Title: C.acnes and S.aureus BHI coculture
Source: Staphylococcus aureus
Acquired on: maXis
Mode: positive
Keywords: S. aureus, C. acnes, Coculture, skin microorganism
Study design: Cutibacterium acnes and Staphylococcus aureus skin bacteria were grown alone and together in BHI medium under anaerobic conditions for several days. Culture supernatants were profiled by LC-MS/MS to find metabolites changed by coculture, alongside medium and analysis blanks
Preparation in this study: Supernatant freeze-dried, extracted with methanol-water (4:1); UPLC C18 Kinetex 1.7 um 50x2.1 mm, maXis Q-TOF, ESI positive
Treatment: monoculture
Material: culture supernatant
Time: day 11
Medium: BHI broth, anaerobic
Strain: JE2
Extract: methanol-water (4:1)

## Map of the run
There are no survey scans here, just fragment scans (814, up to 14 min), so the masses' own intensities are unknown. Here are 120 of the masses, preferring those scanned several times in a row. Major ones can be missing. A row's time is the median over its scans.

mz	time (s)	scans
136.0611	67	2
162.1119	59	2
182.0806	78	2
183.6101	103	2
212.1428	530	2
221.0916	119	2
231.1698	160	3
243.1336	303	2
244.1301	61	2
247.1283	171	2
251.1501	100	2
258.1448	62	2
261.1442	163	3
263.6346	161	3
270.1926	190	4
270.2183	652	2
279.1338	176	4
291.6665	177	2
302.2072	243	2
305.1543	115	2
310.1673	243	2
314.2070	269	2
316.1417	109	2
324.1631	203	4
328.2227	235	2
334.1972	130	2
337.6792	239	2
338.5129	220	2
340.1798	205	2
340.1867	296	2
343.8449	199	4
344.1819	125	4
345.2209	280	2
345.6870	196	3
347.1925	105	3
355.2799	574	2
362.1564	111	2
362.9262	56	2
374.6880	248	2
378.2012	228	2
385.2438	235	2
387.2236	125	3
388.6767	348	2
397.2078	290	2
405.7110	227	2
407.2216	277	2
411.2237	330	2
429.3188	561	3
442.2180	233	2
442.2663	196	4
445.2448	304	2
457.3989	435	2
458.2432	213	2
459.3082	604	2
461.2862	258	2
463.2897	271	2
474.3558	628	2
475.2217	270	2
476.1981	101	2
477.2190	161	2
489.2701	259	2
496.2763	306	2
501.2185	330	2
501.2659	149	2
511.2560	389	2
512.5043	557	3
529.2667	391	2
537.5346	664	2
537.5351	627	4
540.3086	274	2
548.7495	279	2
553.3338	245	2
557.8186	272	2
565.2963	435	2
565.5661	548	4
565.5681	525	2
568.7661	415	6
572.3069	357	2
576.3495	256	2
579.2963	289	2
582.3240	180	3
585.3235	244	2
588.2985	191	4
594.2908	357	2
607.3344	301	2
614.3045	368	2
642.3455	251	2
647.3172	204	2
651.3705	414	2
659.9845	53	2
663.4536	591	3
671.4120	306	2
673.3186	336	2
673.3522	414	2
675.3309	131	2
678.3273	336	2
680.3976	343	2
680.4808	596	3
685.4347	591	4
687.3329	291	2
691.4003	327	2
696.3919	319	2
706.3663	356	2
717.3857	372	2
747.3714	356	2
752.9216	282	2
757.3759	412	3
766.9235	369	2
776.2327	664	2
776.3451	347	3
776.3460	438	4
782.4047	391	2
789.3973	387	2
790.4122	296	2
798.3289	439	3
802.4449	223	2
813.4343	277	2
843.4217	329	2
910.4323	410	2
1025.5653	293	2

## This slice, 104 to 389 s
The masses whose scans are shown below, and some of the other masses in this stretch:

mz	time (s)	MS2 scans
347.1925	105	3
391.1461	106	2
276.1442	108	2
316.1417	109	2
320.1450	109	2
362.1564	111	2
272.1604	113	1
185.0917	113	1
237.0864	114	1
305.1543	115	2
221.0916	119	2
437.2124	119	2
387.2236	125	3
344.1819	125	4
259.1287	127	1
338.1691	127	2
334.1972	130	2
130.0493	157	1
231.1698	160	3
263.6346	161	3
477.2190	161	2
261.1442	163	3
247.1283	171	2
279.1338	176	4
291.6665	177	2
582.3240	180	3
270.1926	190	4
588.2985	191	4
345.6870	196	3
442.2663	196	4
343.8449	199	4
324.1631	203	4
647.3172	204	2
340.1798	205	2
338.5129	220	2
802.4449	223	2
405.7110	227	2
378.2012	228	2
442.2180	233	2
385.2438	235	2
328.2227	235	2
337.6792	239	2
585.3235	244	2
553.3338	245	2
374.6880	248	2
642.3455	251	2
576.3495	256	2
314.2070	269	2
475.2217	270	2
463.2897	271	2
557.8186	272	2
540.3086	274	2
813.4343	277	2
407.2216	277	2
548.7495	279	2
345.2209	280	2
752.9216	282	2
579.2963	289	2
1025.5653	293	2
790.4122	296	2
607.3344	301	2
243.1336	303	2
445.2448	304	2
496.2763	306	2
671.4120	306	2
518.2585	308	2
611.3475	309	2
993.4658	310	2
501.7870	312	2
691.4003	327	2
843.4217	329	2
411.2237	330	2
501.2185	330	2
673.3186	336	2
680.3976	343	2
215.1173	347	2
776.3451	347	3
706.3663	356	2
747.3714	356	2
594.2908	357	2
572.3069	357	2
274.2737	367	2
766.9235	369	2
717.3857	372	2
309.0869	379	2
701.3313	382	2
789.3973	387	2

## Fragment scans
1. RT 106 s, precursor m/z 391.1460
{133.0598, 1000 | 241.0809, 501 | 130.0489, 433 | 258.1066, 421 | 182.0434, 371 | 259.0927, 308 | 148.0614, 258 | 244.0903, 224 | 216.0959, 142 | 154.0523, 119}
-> Tentatively Glu-Glu-Asn, NC(=O)CC(NC(=O)C(CCC(=O)O)NC(=O)C(N)CCC(=O)O)C(=O)O or a related isomer (C14H22N4O9, [M+H]+).
Assigned peaks:
130.0489: C5H8NO3+
133.0598: C4H9N2O3+
154.0523: C10H6N2+•
182.0434: C8H8NO4+
241.0809: C10H13N2O5+
258.1066: C10H16N3O5+

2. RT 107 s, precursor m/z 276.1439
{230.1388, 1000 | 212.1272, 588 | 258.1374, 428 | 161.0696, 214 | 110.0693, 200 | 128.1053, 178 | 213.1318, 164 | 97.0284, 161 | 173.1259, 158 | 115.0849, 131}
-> Composition C12H22NO6+; not identified further.

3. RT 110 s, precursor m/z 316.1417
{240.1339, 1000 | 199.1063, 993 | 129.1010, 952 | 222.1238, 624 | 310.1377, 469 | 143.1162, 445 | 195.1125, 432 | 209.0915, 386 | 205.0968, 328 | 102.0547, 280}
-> Low-mass fragments fit 102.0547 C4H8NO2+. Formula candidates: C13H23N3O4P+ 0.13.

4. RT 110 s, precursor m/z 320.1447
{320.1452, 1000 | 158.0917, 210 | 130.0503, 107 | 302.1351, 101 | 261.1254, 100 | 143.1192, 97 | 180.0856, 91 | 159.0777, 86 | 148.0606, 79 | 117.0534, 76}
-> Losses from the precursor: C6H10O5 to 158.0917. Low-mass fragments fit 158.0917 C6H12N3O2+, 117.0534 C5H9O3+.

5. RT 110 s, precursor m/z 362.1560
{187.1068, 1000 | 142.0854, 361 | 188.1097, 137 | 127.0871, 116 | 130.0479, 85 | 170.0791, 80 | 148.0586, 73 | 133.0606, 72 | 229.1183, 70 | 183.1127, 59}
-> Tentatively Asp-Val-Glu, CC(C)C(NC(=O)C(N)CC(=O)O)C(=O)NC(CCC(=O)O)C(=O)O or a related isomer (C14H23N3O8, [M+H]+).
Structure candidates for C14H23N3O8 [M+H]+, most likely first:
Asp-Val-Glu, CC(C)C(NC(=O)C(N)CC(=O)O)C(=O)NC(CCC(=O)O)C(=O)O, p=33%
not listed, p=67%
Assigned peaks:
133.0606: C4H9N2O3+
142.0854: C7H12NO2+
183.1127: C9H15N2O2+
187.1068: C8H15N2O3+

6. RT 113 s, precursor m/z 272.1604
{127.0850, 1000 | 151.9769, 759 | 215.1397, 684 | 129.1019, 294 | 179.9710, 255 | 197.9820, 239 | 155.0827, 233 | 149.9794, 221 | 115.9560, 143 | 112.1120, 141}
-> Ion formula probably C12H22N3O4+. This scan alone may not settle the call.

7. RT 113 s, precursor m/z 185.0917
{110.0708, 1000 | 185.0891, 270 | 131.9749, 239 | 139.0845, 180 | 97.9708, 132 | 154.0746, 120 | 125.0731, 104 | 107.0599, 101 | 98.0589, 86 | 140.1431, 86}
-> Ion formula probably C8H13N2O3+. Some main peaks are unassigned, so the spectrum may be mixed.

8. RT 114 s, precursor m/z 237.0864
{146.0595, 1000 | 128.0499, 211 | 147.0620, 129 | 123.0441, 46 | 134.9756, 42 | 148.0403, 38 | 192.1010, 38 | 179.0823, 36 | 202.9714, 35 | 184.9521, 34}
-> C11H13N2O4+; most likely C11H12N2O4 as [M+H]+. No structure assigned. This scan alone may not settle the call.
Assigned peaks:
123.0441: C7H7O2+
128.0499: C9H6N+
146.0595: C9H8NO+ (C2H5NO3 lost)

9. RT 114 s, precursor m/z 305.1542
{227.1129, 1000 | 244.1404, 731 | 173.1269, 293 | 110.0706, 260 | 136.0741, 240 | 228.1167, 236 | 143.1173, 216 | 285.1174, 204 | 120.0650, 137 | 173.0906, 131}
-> Low-mass fragments fit 143.1173 C7H15N2O+, 120.0650 C4H10NO3+, 110.0706 C5H8N3+.

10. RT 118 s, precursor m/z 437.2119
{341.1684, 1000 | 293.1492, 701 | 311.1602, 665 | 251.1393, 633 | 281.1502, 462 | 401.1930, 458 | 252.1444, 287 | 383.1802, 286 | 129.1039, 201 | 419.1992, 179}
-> Losses from the precursor: H2O to 419.1992, 3 H2O to 383.1802.

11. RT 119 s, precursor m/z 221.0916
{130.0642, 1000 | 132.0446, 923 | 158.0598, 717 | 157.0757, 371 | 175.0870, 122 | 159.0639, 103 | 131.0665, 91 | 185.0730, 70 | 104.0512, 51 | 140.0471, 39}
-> [M+H]+ of C11H12N2O3; best candidate, uncertain: Oxindolylalanine, NC(CC1C(=O)Nc2ccccc21)C(=O)O. This scan alone may not settle the call.
Structure candidates for C11H12N2O3 [M+H]+, most likely first:
Oxindolylalanine, NC(CC1C(=O)Nc2ccccc21)C(=O)O, p=51%
2-amino-3-(3-hydroxyindol-3-yl)propanoic acid, NC(CC1(O)C=Nc2ccccc21)C(=O)O, p=3%
not listed, p=46%
Assigned peaks:
130.0642: C9H8N+ (C2H5NO3 lost)
132.0446: C8H6NO+ (C3H7NO2 lost)
157.0757: C10H9N2+ (CH2O2 + H2O lost)
158.0598: C10H8NO+ (CH5NO2 lost)

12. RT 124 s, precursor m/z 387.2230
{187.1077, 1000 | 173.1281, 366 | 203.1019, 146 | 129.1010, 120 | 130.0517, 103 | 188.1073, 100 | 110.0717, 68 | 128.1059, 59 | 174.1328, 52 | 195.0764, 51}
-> Ion formula probably C17H31N4O6+.
Structure candidates for C17H30N4O6 [M+H]+, most likely first:
CC(C)C(NC(=O)C(N)C(C)O)C(=O)N1CCCC1C(=O)N(C)CC(=O)O, p=14%
CCC(C)C(NC(=O)C(N)CO)C(=O)N1CCCC1C(=O)NC(C)C(=O)O (in silico), p=3%
CC(NC(=O)C1CCCN1C(=O)C(NC(=O)C(N)C(C)O)C(C)C)C(=O)O (in silico), p=3%
not listed, p=80%
Assigned peaks:
128.1059: C7H14NO+
129.1010: C6H13N2O+
130.0517: C8H6N2+•
173.1281: C8H17N2O2+
187.1077: C8H15N2O3+
195.0764: C9H11N2O3+
203.1019: C8H15N2O4+

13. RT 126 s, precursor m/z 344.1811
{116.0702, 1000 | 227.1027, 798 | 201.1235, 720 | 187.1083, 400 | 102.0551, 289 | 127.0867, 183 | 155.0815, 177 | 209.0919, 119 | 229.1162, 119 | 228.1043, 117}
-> Ion formula probably C15H26N3O6+.

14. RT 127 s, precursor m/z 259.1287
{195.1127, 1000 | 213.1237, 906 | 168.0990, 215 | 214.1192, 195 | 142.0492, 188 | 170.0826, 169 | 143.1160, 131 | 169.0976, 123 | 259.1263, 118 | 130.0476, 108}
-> Composition C11H19N2O5+; not identified further. This scan alone may not settle the call.

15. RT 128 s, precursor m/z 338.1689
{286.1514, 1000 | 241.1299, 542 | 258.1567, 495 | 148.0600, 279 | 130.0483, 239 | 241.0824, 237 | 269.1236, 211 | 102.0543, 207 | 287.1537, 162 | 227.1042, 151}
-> Low-mass fragments fit 102.0543 C4H8NO2+.

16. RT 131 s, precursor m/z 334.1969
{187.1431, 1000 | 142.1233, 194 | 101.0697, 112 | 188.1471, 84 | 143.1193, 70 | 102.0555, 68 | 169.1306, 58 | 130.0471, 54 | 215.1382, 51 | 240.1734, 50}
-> C14H28N3O6+; most likely C14H27N3O6 as [M+H]+. No structure assigned. This scan alone may not settle the call.
Assigned peaks:
101.0697: C4H9N2O+
102.0555: C4H8NO2+
187.1431: C9H19N2O2+
215.1382: C10H19N2O3+

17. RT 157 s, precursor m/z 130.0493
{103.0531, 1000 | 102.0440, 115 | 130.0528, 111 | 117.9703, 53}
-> Ion formula probably C5H8NO3+. Some main peaks are unassigned, so the spectrum may be mixed.

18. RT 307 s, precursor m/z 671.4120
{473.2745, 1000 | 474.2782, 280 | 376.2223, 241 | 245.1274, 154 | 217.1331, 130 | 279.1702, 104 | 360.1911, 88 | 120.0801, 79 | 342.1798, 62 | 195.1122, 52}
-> Tentatively CC(C)CC(NC(=O)C(Cc1ccccc1)NC(=O)C1CCCN1C(=O)C1CCCN1C(=O)C(NC(=O)C(N)C(C)C)C(C)C)C(=O)O or a related isomer (C35H54N6O7, [M+H]+). Likely class: Polypeptides.
Assigned peaks:
120.0801: C8H10N+
195.1122: C10H15N2O2+
217.1331: C13H17N2O+
245.1274: C14H17N2O2+
279.1702: C15H23N2O3+
342.1798: C19H24N3O3+
360.1911: C19H26N3O4+
376.2223: C20H30N3O4+
473.2745: C25H37N4O5+

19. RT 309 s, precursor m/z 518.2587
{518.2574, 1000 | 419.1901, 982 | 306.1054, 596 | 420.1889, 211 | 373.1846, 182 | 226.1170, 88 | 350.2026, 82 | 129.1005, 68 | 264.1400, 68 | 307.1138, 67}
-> C23H37N5NaO7+; most likely C23H37N5O7 as [M+Na]+. No structure assigned. This scan alone may not settle the call.
Structure candidates for C23H37N5O7 [M+Na]+, most likely first:
CC(C)CC(NC(=O)C1CCCN1C(=O)CNC(=O)C1CCC(=O)N1)C(=O)NC(C(=O)O)C(C)C (in silico), p=5%
CCC(C)C(NC(=O)C1CCCN1C(=O)CNC(=O)C1CCC(=O)N1)C(=O)NC(C(=O)O)C(C)C (in silico), p=5%
not listed, p=90%
Assigned peaks:
226.1170: C10H16N3O3+
306.1054: C12H17N3NaO5+
307.1138: C14H20NaO6+
518.2574: precursor

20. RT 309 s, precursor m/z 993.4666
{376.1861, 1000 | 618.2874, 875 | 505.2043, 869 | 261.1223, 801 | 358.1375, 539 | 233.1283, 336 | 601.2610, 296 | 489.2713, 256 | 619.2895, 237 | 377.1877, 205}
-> C47H65N10O14+; most likely C47H64N10O14 as [M+H]+. No structure assigned.
Assigned peaks:
233.1283: C13H17N2O2+
261.1223: C14H17N2O3+
358.1375: C18H20N3O5+

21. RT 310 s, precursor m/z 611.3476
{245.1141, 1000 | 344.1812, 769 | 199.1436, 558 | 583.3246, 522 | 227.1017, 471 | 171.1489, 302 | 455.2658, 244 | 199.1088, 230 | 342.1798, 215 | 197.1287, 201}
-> Low-mass fragments fit 171.1489 C9H19N2O+.

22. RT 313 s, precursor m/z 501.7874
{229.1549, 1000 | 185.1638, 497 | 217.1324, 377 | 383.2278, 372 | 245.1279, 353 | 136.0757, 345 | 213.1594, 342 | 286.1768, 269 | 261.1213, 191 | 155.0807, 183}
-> Low-mass fragments fit 155.0807 C7H11N2O2+, 136.0757 C8H10NO+.

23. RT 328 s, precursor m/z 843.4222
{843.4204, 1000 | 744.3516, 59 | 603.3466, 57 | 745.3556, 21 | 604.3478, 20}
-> C38H60N8NaO12+; most likely C38H60N8O12 as [M+Na]+. No structure assigned. Another ion of the same compound would help confirm this.

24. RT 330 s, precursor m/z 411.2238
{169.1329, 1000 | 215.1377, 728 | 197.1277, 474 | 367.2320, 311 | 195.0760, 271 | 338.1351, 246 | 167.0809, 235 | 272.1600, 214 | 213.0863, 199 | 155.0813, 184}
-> Losses from the precursor: CO2 to 367.2320. Low-mass fragments fit 169.1329 C9H17N2O+, 167.0809 C8H11N2O2+, 155.0813 C7H11N2O2+.

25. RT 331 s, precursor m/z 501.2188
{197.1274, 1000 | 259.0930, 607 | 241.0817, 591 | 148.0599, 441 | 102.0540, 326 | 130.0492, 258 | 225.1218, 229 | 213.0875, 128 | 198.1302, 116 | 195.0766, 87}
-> C21H33N4O10+; most likely C21H32N4O10 as [M+H]+. No structure assigned. Likely class: Polypeptides.
Structure candidates for C21H32N4O10 [M+H]+, most likely first:
CC(C)CC(NC(=O)C1CCC(=O)N1)C(=O)NC(CCC(=O)O)C(=O)NC(CCC(=O)O)C(=O)O (in silico), p=8%
CCC(C)C(NC(=O)C1CCC(=O)N1)C(=O)NC(CCC(=O)O)C(=O)NC(CCC(=O)O)C(=O)O (in silico), p=7%
not listed, p=85%
Assigned peaks:
102.0540: C4H8NO2+
130.0492: C5H8NO3+
148.0599: C5H10NO4+
197.1274: C10H17N2O2+
225.1218: C11H17N2O3+
241.0817: C10H13N2O5+
259.0930: C13H13N3O3+•

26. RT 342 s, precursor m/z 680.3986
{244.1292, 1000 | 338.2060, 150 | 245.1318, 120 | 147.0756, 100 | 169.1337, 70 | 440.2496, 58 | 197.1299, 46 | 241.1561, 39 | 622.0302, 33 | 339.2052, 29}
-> C32H54N7O9+; most likely C32H53N7O9 as [M+H]+. No structure assigned.
Assigned peaks:
147.0756: C5H11N2O3+
169.1337: C9H17N2O+

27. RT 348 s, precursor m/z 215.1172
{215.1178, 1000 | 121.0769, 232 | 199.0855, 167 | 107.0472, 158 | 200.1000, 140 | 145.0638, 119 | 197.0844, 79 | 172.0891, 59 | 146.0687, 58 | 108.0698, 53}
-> Composition C13H15N2O+; not identified further. This scan alone may not settle the call.

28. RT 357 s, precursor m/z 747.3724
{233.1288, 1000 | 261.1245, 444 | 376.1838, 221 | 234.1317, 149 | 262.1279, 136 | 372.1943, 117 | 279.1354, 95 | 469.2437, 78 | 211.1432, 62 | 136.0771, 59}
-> C39H51N6O9+; most likely C39H50N6O9 as [M+H]+. No structure assigned.

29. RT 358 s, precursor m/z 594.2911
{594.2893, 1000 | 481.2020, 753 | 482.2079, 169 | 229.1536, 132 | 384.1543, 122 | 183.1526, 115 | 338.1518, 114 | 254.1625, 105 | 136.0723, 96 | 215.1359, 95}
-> Ion formula probably C29H41N5NaO7+. This scan alone may not settle the call.
Assigned peaks:
136.0723: C6H11NNaO+
215.1359: C8H20N2NaO3+
229.1536: C11H21N2O3+
254.1625: C14H21N3Na+
481.2020: C23H30N4NaO6+
594.2893: precursor

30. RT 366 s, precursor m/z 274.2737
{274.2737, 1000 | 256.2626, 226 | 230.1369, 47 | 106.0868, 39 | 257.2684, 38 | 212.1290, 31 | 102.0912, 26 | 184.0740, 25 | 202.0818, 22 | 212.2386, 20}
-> Composition C16H36NO2+; not identified further. This scan alone may not settle the call.
Assigned peaks:
102.0912: C5H12NO+
106.0868: C4H12NO2+
256.2626: C16H34NO+ (H2O lost)
274.2737: precursor

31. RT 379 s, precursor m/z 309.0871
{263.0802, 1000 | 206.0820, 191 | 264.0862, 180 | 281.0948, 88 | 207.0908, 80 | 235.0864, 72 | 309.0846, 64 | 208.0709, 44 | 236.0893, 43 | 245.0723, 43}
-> [M+H]+ of C17H12N2O4; best candidate, uncertain: Flazin, O=C(O)c1cc2c([nH]c3ccccc32)c(-c2ccc(CO)o2)n1. Likely class: Harmala alkaloids. This scan alone may not settle the call.
Structure candidates for C17H12N2O4 [M+H]+, most likely first:
Flazin, O=C(O)c1cc2c([nH]c3ccccc32)c(-c2ccc(CO)o2)n1, p=55%
O=C1c2ncccc2-c2[nH]c(=O)c3cc(CO)c(CO)cc3c21, p=6%
not listed, p=39%
Assigned peaks:
206.0820: C14H10N2+•
207.0908: C14H11N2+
235.0864: C15H11N2O+ (C2H2O3 lost)
263.0802: C16H11N2O2+ (CH2O2 lost)
309.0846: precursor

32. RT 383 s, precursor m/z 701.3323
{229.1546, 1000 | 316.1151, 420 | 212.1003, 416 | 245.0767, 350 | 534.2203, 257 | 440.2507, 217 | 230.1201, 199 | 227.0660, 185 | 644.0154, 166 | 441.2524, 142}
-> Formula candidates: C40H44F3N4O4+ 0.45.

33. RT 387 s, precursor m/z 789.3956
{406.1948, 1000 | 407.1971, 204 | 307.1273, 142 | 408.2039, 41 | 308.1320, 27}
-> Ion formula probably C36H58N6NaO12+.

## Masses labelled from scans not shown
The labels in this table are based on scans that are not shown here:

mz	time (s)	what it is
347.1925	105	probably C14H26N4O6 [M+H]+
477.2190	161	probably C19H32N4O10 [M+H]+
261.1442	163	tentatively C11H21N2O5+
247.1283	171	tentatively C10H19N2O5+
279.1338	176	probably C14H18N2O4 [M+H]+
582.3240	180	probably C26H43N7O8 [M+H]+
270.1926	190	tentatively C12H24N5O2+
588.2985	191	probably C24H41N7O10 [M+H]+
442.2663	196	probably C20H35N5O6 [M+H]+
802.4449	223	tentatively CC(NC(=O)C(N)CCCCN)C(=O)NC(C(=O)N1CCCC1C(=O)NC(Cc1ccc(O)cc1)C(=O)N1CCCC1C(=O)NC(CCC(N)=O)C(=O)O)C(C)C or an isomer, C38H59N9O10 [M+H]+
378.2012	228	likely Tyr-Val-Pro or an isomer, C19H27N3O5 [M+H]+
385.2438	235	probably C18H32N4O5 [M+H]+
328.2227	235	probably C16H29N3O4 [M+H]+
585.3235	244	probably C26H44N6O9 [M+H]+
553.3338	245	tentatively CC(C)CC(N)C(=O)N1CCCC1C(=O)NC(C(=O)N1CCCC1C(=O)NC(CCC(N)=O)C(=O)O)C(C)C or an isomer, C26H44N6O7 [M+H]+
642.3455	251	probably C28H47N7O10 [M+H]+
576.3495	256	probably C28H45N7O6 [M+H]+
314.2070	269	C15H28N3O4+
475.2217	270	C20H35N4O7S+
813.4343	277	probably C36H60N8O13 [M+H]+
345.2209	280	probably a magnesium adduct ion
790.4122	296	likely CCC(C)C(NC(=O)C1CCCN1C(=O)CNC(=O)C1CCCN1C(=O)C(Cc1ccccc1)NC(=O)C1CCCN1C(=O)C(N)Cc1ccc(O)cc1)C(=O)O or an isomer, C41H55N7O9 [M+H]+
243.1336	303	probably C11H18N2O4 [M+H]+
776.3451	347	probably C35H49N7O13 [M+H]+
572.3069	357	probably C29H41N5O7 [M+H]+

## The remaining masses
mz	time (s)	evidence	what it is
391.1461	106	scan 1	tentatively Glu-Glu-Asn or an isomer, C14H22N4O9 [M+H]+
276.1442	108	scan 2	probably C12H22NO6+
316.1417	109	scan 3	unknown
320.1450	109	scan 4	unknown
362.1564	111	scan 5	tentatively Asp-Val-Glu or an isomer, C14H23N3O8 [M+H]+
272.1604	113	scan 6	tentatively C12H22N3O4+
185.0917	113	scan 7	tentatively C8H13N2O3+ (the spectrum may be mixed)
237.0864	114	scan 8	probably C11H12N2O4 [M+H]+
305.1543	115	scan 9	unknown
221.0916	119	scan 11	tentatively Oxindolylalanine, C11H12N2O3 [M+H]+
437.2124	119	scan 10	unknown
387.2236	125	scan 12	tentatively C17H31N4O6+
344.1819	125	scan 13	tentatively C15H26N3O6+
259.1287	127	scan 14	probably C11H19N2O5+
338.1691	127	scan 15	unknown
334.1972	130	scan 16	probably C14H27N3O6 [M+H]+
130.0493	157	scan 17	tentatively C5H8NO3+ (the spectrum may be mixed)
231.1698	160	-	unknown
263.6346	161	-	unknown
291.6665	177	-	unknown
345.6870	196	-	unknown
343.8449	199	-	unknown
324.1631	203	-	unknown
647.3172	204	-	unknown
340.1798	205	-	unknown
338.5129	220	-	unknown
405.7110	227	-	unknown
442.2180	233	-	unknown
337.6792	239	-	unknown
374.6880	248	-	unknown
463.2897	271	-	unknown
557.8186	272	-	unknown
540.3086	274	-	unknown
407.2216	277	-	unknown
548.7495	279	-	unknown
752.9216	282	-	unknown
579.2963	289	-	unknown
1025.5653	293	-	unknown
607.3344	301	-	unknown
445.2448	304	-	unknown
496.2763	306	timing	probably [M+H]+ of the molecule that gives 518.2585 (C23H37N5O7)
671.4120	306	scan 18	tentatively CC(C)CC(NC(=O)C(Cc1ccccc1)NC(=O)C1CCCN1C(=O)C1CCCN1C(=O)C(NC(=O)C(N)C(C)C)C(C)C)C(=O)O or an isomer, C35H54N6O7 [M+H]+
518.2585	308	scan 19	probably C23H37N5O7 [M+Na]+
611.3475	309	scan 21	unknown
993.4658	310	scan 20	probably C47H64N10O14 [M+H]+
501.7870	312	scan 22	unknown
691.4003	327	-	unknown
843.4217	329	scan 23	probably C38H60N8O12 [M+Na]+
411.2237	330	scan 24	unknown
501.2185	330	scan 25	probably C21H32N4O10 [M+H]+
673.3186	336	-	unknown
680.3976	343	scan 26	probably C32H53N7O9 [M+H]+
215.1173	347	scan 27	probably C13H15N2O+
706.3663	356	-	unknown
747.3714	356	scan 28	probably C39H50N6O9 [M+H]+
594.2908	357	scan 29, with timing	probably [M+Na]+ of the molecule that gives 572.3069 (C29H41N5O7)
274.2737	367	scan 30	probably C16H36NO2+
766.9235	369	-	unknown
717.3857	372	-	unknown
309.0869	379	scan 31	tentatively Flazin, C17H12N2O4 [M+H]+
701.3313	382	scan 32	unknown
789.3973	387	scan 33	tentatively C36H58N6NaO12+

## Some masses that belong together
- At 308 s, 2 masses probably come from one molecule, C23H37N5O7: 518.2585 [M+Na]+ and 496.2763 [M+H]+.
- At 357 s, 2 masses probably come from one molecule, C29H41N5O7: 572.3069 [M+H]+ and 594.2908 [M+Na]+.